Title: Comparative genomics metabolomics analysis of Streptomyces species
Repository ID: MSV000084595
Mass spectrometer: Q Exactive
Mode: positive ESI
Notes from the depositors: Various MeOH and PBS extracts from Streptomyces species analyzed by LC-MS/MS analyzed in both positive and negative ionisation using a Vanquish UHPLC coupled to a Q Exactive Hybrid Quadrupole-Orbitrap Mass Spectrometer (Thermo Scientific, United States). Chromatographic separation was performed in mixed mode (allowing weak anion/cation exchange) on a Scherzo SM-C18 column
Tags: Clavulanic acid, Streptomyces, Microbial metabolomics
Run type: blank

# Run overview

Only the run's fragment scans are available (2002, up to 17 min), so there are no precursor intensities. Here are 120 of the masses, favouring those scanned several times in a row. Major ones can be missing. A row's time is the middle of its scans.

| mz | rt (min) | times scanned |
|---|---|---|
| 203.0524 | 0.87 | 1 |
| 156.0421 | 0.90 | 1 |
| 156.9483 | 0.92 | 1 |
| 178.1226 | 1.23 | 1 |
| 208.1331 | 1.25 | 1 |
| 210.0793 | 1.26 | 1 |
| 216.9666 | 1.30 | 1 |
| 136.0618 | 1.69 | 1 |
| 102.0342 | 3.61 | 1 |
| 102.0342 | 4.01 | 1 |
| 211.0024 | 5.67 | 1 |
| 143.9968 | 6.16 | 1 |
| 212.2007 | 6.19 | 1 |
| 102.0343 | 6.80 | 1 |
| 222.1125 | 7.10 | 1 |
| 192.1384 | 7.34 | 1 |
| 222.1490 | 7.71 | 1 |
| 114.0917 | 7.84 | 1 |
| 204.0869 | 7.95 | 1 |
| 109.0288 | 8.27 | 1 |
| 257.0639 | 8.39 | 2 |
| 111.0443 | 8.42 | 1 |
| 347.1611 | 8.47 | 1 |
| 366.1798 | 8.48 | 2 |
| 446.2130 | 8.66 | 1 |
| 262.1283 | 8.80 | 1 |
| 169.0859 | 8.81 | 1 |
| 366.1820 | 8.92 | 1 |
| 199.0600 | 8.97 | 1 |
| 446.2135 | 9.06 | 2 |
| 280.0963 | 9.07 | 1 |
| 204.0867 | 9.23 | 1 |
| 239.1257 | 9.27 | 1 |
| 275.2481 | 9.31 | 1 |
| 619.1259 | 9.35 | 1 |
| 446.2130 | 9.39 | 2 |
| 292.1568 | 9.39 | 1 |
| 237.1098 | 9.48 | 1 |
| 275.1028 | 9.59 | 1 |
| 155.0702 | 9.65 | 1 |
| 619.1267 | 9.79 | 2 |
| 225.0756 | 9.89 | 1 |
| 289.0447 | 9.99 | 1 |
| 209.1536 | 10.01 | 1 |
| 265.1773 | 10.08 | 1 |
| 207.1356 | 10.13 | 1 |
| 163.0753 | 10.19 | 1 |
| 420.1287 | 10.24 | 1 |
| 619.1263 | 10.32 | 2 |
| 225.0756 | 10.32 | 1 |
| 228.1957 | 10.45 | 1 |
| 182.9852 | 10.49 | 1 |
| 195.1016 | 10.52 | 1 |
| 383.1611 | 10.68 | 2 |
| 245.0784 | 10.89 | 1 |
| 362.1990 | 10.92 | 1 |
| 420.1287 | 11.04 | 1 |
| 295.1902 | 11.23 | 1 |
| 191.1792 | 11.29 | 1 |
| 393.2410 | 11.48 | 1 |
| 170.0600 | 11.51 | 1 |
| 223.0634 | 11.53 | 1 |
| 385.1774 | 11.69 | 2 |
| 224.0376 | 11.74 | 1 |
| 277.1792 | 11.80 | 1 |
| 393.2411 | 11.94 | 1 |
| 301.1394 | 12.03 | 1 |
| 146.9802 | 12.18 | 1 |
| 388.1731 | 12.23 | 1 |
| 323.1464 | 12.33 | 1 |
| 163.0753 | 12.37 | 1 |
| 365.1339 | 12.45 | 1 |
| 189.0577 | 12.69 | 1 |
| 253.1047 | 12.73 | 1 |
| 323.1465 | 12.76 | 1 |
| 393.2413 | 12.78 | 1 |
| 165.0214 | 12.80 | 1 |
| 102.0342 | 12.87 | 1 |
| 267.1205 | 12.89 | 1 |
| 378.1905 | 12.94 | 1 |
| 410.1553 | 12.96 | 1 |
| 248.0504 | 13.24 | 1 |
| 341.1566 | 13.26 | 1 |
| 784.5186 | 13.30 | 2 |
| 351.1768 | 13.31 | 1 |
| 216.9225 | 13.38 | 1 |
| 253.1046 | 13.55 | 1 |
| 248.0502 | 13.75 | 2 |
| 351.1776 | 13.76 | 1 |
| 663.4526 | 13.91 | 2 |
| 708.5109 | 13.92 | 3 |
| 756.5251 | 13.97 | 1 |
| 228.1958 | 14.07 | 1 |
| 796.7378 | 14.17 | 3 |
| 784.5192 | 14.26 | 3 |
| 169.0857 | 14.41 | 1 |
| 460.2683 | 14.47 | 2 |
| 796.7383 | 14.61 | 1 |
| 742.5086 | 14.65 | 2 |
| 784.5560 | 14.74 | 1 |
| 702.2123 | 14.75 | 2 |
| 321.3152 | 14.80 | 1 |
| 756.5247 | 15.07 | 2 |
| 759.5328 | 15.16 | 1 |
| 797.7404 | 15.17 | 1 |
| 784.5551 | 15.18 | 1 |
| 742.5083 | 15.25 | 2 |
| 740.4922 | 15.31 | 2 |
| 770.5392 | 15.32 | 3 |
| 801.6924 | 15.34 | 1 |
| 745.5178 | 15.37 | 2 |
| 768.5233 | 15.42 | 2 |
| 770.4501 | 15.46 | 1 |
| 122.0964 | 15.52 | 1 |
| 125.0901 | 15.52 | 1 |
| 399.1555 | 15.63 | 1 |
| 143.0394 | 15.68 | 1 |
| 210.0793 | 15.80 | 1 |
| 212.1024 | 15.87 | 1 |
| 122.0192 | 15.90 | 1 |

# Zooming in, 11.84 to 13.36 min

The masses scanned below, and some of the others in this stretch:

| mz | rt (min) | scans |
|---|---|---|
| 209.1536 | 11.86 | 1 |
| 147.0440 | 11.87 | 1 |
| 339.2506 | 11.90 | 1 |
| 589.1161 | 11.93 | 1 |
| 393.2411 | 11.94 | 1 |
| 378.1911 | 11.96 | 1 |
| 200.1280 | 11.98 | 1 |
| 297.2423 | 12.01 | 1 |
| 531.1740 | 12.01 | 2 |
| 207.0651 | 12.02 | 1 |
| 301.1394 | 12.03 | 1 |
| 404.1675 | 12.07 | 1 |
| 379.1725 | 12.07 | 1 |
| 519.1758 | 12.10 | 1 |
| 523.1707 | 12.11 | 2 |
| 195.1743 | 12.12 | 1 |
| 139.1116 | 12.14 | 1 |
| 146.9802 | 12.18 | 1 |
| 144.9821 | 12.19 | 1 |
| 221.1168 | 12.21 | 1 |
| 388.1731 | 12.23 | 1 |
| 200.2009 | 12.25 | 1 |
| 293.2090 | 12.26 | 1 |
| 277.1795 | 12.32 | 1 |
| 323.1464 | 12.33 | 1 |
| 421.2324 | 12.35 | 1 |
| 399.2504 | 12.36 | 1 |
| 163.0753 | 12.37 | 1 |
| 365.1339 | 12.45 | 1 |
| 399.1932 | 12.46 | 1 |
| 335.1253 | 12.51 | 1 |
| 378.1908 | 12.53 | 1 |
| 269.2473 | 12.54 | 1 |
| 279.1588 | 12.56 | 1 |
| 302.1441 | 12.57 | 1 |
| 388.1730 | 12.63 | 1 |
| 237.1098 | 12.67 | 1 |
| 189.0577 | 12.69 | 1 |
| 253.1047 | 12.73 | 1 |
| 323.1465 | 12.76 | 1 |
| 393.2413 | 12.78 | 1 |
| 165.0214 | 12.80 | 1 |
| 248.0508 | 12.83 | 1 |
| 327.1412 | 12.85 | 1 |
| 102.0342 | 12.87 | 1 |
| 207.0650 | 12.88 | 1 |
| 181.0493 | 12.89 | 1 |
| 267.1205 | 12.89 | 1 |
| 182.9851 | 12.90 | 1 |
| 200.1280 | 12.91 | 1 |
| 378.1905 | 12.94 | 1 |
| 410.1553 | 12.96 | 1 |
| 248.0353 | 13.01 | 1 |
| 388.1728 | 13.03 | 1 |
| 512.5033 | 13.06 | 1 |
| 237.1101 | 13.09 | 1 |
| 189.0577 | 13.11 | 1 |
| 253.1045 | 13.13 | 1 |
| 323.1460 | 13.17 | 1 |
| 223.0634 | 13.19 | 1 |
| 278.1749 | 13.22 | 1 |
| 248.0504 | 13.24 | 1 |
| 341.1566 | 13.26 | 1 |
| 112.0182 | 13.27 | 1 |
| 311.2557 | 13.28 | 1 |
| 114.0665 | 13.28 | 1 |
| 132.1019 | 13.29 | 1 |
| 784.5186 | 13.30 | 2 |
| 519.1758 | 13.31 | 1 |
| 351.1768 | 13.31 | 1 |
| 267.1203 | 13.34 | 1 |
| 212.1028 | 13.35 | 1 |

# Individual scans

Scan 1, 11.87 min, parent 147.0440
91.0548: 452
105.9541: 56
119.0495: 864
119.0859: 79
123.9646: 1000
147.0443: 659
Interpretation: Ion formula C9H7O2+; adduct and structure open. Confidence 1.00.
Assigned peaks:
  m/z 147.0443 C9H7O2+ (precursor)
  m/z 119.0495 C8H7O+ (loss of CO)
  m/z 91.0548 C7H7+ (loss of C2O2)

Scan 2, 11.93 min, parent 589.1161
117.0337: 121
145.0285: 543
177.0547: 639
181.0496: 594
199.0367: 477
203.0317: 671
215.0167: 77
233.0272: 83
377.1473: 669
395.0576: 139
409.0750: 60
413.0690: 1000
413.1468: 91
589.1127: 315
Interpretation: Likely formula C25H26O15 ([M+Na]+, ion C25H26NaO15+). Confidence 1.00. Class: Organooxygen compounds.
Assigned peaks:
  m/z 589.1127 C25H26NaO15+ (precursor)
  m/z 413.0690 C15H18NaO12+
  m/z 409.0750 C16H18NaO11+
  m/z 233.0272 C6H10NaO8+
  m/z 215.0167 C6H8NaO7+
  m/z 203.0317 C9H8NaO4+
  m/z 199.0367 C10H8NaO3+
  m/z 181.0496 C9H9O4+
  m/z 177.0547 C10H9O3+
  m/z 145.0285 C9H5O2+
  m/z 117.0337 C8H5O+
Ranked candidates for C25H26O15 [M+Na]+:
  0.13 COc1cc(C=CC(=O)OC(C(=O)O)C(O)C(O)C(OC(=O)c2cc(OC)c(O)c(OC)c2)C(=O)O)ccc1O (in silico)
  0.05 COc1cc(C=CC(=O)OC(C(O)C(=O)O)C(O)C(OC(=O)c2cc(OC)c(O)c(OC)c2)C(=O)O)ccc1O (in silico)
  0.82 none of these

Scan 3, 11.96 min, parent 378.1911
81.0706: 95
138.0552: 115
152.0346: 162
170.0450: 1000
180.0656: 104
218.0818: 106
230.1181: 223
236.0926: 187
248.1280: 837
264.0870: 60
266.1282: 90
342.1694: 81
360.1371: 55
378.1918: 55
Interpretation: Likely formula C20H27NO6 ([M+H]+, ion C20H28NO6+). Confidence 0.82.
Assigned peaks:
  m/z 378.1918 C20H28NO6+ (precursor)
  m/z 342.1694 C20H24NO4+ (loss of 2 H2O)
  m/z 264.0870 C13H14NO5+
  m/z 248.1280 C14H18NO3+
  m/z 236.0926 C12H14NO4+
  m/z 230.1181 C14H16NO2+
  m/z 218.0818 C12H12NO3+
  m/z 180.0656 C9H10NO3+
  m/z 170.0450 C7H8NO4+
  m/z 152.0346 C7H6NO3+
  m/z 138.0552 C7H8NO2+
  m/z 81.0706 C6H9+

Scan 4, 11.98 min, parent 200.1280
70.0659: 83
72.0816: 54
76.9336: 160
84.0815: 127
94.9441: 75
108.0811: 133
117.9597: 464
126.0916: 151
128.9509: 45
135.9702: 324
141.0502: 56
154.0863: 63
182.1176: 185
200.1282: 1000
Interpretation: Ion formula C10H18NO3+; adduct and structure open.

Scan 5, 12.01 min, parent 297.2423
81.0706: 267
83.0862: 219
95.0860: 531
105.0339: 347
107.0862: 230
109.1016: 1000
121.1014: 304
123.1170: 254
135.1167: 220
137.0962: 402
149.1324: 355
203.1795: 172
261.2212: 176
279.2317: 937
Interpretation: Ion formula C18H33O3+; adduct and structure open. Confidence 1.00.
Assigned peaks:
  m/z 279.2317 C18H31O2+ (loss of H2O)
  m/z 261.2212 C18H29O+ (loss of 2 H2O)
  m/z 203.1795 C15H23+
  m/z 149.1324 C11H17+
  m/z 137.0962 C9H13O+
  m/z 135.1167 C10H15+
  m/z 123.1170 C9H15+
  m/z 121.1014 C9H13+
  m/z 109.1016 C8H13+
  m/z 107.0862 C8H11+
  m/z 105.0339 C7H5O+
  m/z 95.0860 C7H11+
  m/z 83.0862 C6H11+
  m/z 81.0706 C6H9+

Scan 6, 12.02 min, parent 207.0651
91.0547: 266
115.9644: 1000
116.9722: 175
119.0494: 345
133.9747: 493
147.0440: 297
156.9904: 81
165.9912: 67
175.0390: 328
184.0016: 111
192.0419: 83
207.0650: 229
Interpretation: Ion formula C11H11O4+; adduct and structure open. Much of the strong signal is not assigned to this ion.

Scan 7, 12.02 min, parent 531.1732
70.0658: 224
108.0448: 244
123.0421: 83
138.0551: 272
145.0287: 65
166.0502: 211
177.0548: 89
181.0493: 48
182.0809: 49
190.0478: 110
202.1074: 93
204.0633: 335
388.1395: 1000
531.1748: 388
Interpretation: Fragments with one fitting formula: 138.0551 C7H8NO2+, 108.0448 C6H6NO+, 70.0658 C4H8N+. Candidate ion formulas, none certain: C27H28N2NaO8+ 0.18. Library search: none.

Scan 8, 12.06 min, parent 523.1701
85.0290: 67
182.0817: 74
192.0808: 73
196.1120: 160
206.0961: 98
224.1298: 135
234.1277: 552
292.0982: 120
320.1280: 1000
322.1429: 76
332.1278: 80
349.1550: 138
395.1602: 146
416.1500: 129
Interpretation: Fragments with one fitting formula: 85.0290 C4H5O2+. Formula: undetermined. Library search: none.

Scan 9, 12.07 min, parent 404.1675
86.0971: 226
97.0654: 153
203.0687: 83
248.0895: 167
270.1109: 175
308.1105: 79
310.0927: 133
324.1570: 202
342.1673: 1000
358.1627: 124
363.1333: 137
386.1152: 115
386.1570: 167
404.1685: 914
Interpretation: Best ion formula, uncertain: C19H27NNaO7+. Confidence 0.51.
Assigned peaks:
  m/z 404.1685 C19H27NNaO7+ (precursor)
  m/z 386.1570 C19H25NNaO6+ (loss of H2O)
  m/z 358.1627 C18H25NNaO5+ (loss of CH2O2)
  m/z 342.1673 C18H25NNaO4+ (loss of CH2O3)
  m/z 324.1570 C18H23NNaO3+ (loss of CH4O4)
  m/z 310.0927 C14H16NO7+ (loss of C5H11Na)
  m/z 308.1105 C13H19NNaO6+ (loss of C6H8O)
  m/z 270.1109 C14H17NNaO3+
  m/z 248.0895 C11H15NNaO4+
  m/z 203.0687 C10H12NaO3+
  m/z 97.0654 C6H9O+
  m/z 86.0971 C5H12N+

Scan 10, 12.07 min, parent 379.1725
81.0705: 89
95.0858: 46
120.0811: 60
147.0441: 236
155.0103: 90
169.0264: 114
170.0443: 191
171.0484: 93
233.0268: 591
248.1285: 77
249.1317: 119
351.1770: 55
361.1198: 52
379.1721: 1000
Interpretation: Fragments with one fitting formula: 120.0811 C8H10N+, 95.0858 C7H11+, 81.0705 C6H9+. Formula: undetermined. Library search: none.

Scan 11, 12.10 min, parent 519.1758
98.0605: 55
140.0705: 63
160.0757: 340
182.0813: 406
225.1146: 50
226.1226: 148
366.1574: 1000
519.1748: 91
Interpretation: Candidate ion formulas, none certain: C28H27N2O8+ 0.71. If right, neutral C28H26N2O8, [M+H]+. Under C28H27N2O8+: fragment formulas: 226.1226 C15H16NO+, 182.0813 C9H12NO3+, 160.0757 C10H10NO+, 140.0705 C7H10NO2+, 98.0605 C5H8NO+. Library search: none.

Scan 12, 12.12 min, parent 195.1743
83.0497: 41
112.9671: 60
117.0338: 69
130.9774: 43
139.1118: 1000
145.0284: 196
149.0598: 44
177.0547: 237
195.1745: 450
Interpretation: Ion formula C13H23O+; adduct and structure open. Confidence 0.99.
Assigned peaks:
  m/z 195.1745 C13H23O+ (precursor)
  m/z 139.1118 C9H15O+ (loss of C4H8)
  m/z 83.0497 C5H7O+

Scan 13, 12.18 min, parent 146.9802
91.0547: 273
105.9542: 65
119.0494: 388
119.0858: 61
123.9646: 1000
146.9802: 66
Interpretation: Formula: undetermined. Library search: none.

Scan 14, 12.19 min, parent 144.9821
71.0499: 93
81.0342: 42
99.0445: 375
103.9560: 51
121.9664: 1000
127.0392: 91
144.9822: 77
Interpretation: Likely inorganic or metal-containing ion. Confidence 0.80.

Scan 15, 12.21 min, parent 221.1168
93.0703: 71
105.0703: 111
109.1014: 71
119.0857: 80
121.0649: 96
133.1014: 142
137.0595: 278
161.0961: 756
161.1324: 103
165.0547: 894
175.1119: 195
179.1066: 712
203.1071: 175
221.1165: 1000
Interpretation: Likely formula C13H16O3 ([M+H]+, ion C13H17O3+). Confidence 0.80.
Assigned peaks:
  m/z 221.1165 C13H17O3+ (precursor)
  m/z 203.1071 C13H15O2+ (loss of H2O)
  m/z 179.1066 C11H15O2+ (loss of C2H2O)
  m/z 175.1119 C12H15O+ (loss of CH2O2)
  m/z 165.0547 C9H9O3+ (loss of C4H8)
  m/z 161.0961 C11H13O+ (loss of C2H4O2)
  m/z 137.0595 C8H9O2+ (loss of C5H8O)
  m/z 133.1014 C10H13+ (loss of C3H4O3)
  m/z 121.0649 C8H9O+
  m/z 119.0857 C9H11+
  m/z 109.1014 C8H13+
  m/z 105.0703 C8H9+
  m/z 93.0703 C7H9+
Ranked candidates for C13H16O3 [M+H]+:
  0.29 CC(=O)C=CC12OC1(C)C=CC(=O)C2(C)C
  0.05 7-tert-butyl-1-oxaspiro[4.5]deca-6,9-diene-2,8-dione, CC(C)(C)C1=CC2(C=CC1=O)CCC(=O)O2
  0.66 none of these

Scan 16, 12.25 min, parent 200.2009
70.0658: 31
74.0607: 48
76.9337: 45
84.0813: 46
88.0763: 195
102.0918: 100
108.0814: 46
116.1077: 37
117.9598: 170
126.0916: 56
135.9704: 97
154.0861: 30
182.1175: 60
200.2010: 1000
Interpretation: Likely formula C12H25NO ([M+H]+, ion C12H26NO+). Confidence 0.90.
Assigned peaks:
  m/z 200.2010 C12H26NO+ (precursor)
  m/z 116.1077 C6H14NO+ (loss of C6H12)
  m/z 102.0918 C5H12NO+ (loss of C7H14)
  m/z 88.0763 C4H10NO+
  m/z 84.0813 C5H10N+
  m/z 74.0607 C3H8NO+
  m/z 70.0658 C4H8N+
Ranked candidates for C12H25NO [M+H]+:
  0.47 Dodecanamide, CCCCCCCCCCCC(N)=O
  0.53 none of these

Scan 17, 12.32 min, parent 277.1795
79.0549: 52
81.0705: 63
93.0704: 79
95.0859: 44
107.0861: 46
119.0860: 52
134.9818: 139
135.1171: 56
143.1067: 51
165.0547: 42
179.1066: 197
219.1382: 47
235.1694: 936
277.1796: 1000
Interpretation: Ion formula C17H25O3+; adduct and structure open. Confidence 0.99.
Assigned peaks:
  m/z 277.1796 C17H25O3+ (precursor)
  m/z 235.1694 C15H23O2+ (loss of C2H2O)
  m/z 219.1382 C14H19O2+ (loss of C3H6O)
  m/z 179.1066 C11H15O2+ (loss of C6H10O)
  m/z 165.0547 C9H9O3+
  m/z 143.1067 C8H15O2+
  m/z 135.1171 C10H15+
  m/z 119.0860 C9H11+
  m/z 107.0861 C8H11+
  m/z 95.0859 C7H11+
  m/z 93.0704 C7H9+
  m/z 81.0705 C6H9+
  m/z 79.0549 C6H7+

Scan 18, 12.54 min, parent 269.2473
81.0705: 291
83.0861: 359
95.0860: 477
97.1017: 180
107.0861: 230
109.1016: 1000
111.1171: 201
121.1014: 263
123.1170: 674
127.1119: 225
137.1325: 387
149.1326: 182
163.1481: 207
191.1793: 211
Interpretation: Likely formula C17H32O2 ([M+H]+, ion C17H33O2+). Confidence 0.83.
Assigned peaks:
  m/z 191.1793 C14H23+
  m/z 137.1325 C10H17+
  m/z 127.1119 C8H15O+
  m/z 123.1170 C9H15+
  m/z 121.1014 C9H13+
  m/z 111.1171 C8H15+
  m/z 109.1016 C8H13+
  m/z 107.0861 C8H11+
  m/z 97.1017 C7H13+
  m/z 95.0860 C7H11+
  m/z 83.0861 C6H11+
  m/z 81.0705 C6H9+

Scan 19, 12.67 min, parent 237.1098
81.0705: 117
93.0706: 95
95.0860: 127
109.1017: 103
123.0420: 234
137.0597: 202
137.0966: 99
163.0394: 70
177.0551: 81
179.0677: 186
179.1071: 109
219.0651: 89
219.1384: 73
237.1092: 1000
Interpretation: Ion formula C11H18NaO4+; adduct and structure open. This ion alone may not settle the call. Confidence 0.97.
Assigned peaks:
  m/z 237.1092 C11H18NaO4+ (precursor)
  m/z 179.1071 C11H15O2+
  m/z 179.0677 C8H12NaO3+ (loss of C3H6O)
  m/z 137.0966 C9H13O+
  m/z 137.0597 C8H9O2+
  m/z 123.0420 C5H8NaO2+
  m/z 109.1017 C8H13+
  m/z 95.0860 C7H11+
  m/z 93.0706 C7H9+
  m/z 81.0705 C6H9+

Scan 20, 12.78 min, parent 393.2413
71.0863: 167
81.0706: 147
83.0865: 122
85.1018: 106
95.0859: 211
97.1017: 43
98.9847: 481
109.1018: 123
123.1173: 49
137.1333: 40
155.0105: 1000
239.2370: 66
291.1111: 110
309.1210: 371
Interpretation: Ion formula C19H38O6P+; adduct and structure open. Confidence 0.99. Class: Glycerophospholipids.
Assigned peaks:
  m/z 239.2370 C16H31O+
  m/z 155.0105 C3H8O5P+
  m/z 137.1333 C10H17+
  m/z 123.1173 C9H15+
  m/z 109.1018 C8H13+
  m/z 98.9847 H4O4P+
  m/z 97.1017 C7H13+
  m/z 95.0859 C7H11+
  m/z 85.1018 C6H13+
  m/z 83.0865 C6H11+
  m/z 81.0706 C6H9+
  m/z 71.0863 C5H11+

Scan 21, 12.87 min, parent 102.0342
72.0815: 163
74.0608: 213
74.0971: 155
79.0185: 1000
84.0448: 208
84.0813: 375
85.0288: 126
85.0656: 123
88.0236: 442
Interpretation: Formula: undetermined. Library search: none.

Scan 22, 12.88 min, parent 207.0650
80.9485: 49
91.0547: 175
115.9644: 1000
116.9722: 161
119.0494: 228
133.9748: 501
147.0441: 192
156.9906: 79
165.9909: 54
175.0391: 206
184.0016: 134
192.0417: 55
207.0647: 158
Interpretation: Ion formula C11H11O4+; adduct and structure open. Much of the strong signal is not assigned to this ion.

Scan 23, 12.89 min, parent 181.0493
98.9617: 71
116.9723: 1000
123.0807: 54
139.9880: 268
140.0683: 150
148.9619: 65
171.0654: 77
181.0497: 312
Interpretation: Ion formula C9H9O4+; adduct and structure open. Much of the strong signal is not assigned to this ion.

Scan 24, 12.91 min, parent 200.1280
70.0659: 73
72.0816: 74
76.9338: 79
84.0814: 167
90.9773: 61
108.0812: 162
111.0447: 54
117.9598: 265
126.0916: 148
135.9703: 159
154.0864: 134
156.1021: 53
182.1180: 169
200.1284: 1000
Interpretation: Likely formula C10H17NO3 ([M+H]+, ion C10H18NO3+). Confidence 0.75.
Assigned peaks:
  m/z 200.1284 C10H18NO3+ (precursor)
  m/z 182.1180 C10H16NO2+ (loss of H2O)
  m/z 156.1021 C8H14NO2+ (loss of C2H4O)
  m/z 154.0864 C8H12NO2+ (loss of C2H6O)
  m/z 126.0916 C7H12NO+ (loss of C3H6O2)
  m/z 111.0447 C6H7O2+ (loss of C4H11NO)
  m/z 108.0812 C7H10N+ (loss of C3H8O3)
  m/z 84.0814 C5H10N+
  m/z 72.0816 C4H10N+
  m/z 70.0659 C4H8N+
Ranked candidates for C10H17NO3 [M+H]+:
  0.31 Tussilagine, COC(=O)C1C2CCCN2CC1(C)O
  0.04 CCOC(=O)C1CCC2NCCOC21
  0.65 none of these

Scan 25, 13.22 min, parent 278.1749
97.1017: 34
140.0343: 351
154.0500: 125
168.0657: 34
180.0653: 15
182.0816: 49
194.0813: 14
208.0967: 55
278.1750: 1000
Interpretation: Likely formula C16H23NO3 ([M+H]+, ion C16H24NO3+). Confidence 0.88.
Assigned peaks:
  m/z 278.1750 C16H24NO3+ (precursor)
  m/z 208.0967 C11H14NO3+ (loss of C5H10)
  m/z 194.0813 C10H12NO3+ (loss of C6H12)
  m/z 182.0816 C9H12NO3+ (loss of C7H12)
  m/z 180.0653 C9H10NO3+ (loss of C7H14)
  m/z 168.0657 C8H10NO3+
  m/z 154.0500 C7H8NO3+
  m/z 140.0343 C6H6NO3+
  m/z 97.1017 C7H13+
Ranked candidates for C16H23NO3 [M+H]+:
  0.17 Cordypyridone B, C=CC1(C)CC(C)CC(C)C1c1c(O)ccn(O)c1=O
  0.16 CC1CC(C)C2c3c(ccn(O)c3=O)OC(C)C2(C)C1
  0.12 C=CCC1CC(C)CC(C)C1c1c(O)ccn(O)c1=O
  0.10 Hypocrellutin A, CC1CC(C)C2c3c(ccn(O)c3=O)OC(C)(C1)C2C
  0.45 none of these

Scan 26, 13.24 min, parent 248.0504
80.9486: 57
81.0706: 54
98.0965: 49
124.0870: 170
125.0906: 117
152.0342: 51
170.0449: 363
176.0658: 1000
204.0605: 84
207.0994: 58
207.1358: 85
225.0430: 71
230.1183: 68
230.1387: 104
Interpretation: Formula: undetermined. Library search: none.

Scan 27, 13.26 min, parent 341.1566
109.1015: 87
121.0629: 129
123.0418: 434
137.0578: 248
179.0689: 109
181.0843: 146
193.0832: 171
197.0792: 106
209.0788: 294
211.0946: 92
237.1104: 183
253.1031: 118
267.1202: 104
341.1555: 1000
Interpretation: Fragments with one fitting formula: 109.1015 C8H13+. Candidate ion formulas, none certain: C15H26NaO7+ 0.14. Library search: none.

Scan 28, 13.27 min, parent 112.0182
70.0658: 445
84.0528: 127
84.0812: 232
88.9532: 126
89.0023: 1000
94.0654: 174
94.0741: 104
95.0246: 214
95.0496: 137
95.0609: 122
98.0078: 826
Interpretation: Formula: undetermined. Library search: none.

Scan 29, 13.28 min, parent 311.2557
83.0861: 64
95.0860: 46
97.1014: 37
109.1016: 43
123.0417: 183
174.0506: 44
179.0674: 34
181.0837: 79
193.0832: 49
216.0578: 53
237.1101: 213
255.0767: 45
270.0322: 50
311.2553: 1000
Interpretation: Fragments with one fitting formula: 109.1016 C8H13+, 97.1014 C7H13+, 95.0860 C7H11+, 83.0861 C6H11+. Formula: undetermined. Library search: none.

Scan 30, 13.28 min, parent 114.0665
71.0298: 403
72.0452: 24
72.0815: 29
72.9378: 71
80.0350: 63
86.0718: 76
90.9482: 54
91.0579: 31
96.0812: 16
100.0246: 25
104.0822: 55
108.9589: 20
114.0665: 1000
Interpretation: Ion formula C4H8N3O+; adduct and structure open.

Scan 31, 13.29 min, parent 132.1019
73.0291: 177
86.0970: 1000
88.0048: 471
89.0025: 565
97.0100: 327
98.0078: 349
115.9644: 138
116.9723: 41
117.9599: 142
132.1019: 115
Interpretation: Likely formula C6H13NO2 ([M+H]+, ion C6H14NO2+). Much of the strong signal is not assigned to this ion.

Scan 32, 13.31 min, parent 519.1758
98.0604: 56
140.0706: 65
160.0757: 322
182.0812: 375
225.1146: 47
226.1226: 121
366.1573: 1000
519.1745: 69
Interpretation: Fragments with one fitting formula: 140.0706 C7H10NO2+, 98.0604 C5H8NO+. Candidate ion formulas, none certain: C28H27N2O8+ 0.49. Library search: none.

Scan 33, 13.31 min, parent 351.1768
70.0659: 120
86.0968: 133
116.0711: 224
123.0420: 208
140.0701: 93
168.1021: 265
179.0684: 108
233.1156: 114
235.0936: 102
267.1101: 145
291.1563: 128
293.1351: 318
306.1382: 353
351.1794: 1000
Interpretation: Mass differences fit C2H4O2 to 291.1563. Fragments with one fitting formula: 116.0711 C5H10NO2+, 86.0968 C5H12N+, 70.0659 C4H8N+. Formula: undetermined. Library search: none.

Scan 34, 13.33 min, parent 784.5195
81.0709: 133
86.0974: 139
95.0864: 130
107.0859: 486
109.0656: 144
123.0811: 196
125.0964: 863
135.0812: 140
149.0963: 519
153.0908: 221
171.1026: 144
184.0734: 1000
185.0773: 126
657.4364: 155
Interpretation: Fragments with one fitting formula: 149.0963 C10H13O+, 135.0812 C9H11O+, 125.0964 C8H13O+, 123.0811 C8H11O+, 109.0656 C7H9O+, 107.0859 C8H11+. Formula: undetermined. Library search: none.

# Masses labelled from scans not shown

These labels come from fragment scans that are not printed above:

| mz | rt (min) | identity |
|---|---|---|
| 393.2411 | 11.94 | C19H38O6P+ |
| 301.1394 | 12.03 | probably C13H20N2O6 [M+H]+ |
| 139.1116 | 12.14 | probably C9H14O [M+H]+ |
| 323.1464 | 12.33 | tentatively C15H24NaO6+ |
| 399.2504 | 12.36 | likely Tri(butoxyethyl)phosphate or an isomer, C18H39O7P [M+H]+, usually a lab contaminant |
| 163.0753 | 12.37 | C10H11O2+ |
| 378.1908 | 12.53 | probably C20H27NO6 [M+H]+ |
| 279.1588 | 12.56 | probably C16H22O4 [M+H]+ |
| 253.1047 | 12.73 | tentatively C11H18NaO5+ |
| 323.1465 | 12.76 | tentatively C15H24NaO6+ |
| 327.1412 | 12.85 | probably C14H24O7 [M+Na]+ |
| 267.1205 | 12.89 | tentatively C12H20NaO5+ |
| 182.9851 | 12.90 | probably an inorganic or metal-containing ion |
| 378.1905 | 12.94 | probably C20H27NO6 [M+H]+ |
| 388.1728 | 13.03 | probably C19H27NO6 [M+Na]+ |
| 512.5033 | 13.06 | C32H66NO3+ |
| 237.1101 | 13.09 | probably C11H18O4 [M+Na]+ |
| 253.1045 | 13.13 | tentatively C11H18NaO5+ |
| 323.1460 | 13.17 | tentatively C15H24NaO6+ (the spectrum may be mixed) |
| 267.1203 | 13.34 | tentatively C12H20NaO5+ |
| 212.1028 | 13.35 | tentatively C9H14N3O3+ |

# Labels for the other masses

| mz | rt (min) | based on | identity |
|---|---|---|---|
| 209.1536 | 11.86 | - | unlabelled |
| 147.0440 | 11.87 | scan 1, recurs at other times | C9H7O2+ (perhaps background, or a peak's tail) |
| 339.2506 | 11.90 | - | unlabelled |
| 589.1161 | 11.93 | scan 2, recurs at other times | probably C25H26O15 [M+Na]+ (perhaps background, or a peak's tail) |
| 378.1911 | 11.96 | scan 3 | probably C20H27NO6 [M+H]+ |
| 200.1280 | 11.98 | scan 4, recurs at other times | probably C10H18NO3+ (perhaps background, or a peak's tail) |
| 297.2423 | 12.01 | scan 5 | C18H33O3+ |
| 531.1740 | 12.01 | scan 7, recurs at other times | unlabelled (perhaps background, or a peak's tail) |
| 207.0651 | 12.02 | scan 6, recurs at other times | probably C11H11O4+ (the spectrum may be mixed) (perhaps background, or a peak's tail) |
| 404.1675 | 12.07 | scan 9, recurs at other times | tentatively C19H27NNaO7+ (perhaps background, or a peak's tail) |
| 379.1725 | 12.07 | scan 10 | unlabelled |
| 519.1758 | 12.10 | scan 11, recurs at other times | unlabelled (perhaps background, or a peak's tail) |
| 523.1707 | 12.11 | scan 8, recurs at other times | unlabelled (perhaps background, or a peak's tail) |
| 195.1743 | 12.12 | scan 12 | C13H23O+ |
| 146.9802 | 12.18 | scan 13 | unlabelled |
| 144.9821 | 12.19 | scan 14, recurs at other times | probably an inorganic or metal-containing ion (perhaps background, or a peak's tail) |
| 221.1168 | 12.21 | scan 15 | probably C13H16O3 [M+H]+ |
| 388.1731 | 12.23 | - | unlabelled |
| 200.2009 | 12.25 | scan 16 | probably C12H25NO [M+H]+ |
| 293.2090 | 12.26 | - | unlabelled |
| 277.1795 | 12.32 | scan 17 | C17H25O3+ |
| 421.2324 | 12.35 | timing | probably [M+Na]+ of the molecule that gives 399.2504 (likely Tri(butoxyethyl)phosphate or an isomer), usually a lab contaminant |
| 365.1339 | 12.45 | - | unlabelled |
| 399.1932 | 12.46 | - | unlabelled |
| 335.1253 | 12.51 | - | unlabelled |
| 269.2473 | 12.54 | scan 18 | probably C17H32O2 [M+H]+ |
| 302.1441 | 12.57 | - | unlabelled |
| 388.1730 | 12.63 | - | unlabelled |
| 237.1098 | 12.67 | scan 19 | probably C11H18NaO4+ |
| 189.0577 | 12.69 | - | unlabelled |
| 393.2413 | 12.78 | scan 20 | C19H38O6P+ |
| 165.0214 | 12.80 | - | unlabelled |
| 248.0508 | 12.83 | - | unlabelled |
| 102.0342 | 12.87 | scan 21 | unlabelled |
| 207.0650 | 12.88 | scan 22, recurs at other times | probably C11H11O4+ (the spectrum may be mixed) (perhaps background, or a peak's tail) |
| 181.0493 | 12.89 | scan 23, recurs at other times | probably C9H9O4+ (the spectrum may be mixed) (perhaps background, or a peak's tail) |
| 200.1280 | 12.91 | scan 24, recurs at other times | probably C10H17NO3 [M+H]+ (perhaps background, or a peak's tail) |
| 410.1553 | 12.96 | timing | probably [M+2Na-H]+ of the molecule that gives 388.1728 (C19H27NO6) |
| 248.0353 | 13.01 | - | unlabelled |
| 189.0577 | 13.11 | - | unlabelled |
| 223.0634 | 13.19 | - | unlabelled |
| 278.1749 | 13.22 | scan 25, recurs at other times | probably C16H23NO3 [M+H]+ (perhaps background, or a peak's tail) |
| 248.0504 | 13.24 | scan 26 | unlabelled |
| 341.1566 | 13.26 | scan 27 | unlabelled |
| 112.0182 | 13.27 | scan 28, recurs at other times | unlabelled (perhaps background, or a peak's tail) |
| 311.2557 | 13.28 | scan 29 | unlabelled |
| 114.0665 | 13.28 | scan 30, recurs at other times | probably C4H8N3O+ (perhaps background, or a peak's tail) |
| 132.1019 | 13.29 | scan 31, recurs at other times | probably C6H13NO2 [M+H]+ (the spectrum may be mixed) (perhaps background, or a peak's tail) |
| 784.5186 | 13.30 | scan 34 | unlabelled |
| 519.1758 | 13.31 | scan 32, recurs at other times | unlabelled (perhaps background, or a peak's tail) |
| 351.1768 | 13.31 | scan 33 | unlabelled |

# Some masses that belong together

- At 12.36 min, 2 masses probably come from one molecule, likely Tri(butoxyethyl)phosphate or an isomer (C18H39O7P), usually a lab contaminant: 399.2504 [M+H]+ and 421.2324 [M+Na]+.
- At 13.03 min, 2 masses probably come from one molecule, C19H27NO6: 388.1728 [M+Na]+ and 410.1553 [M+2Na-H]+.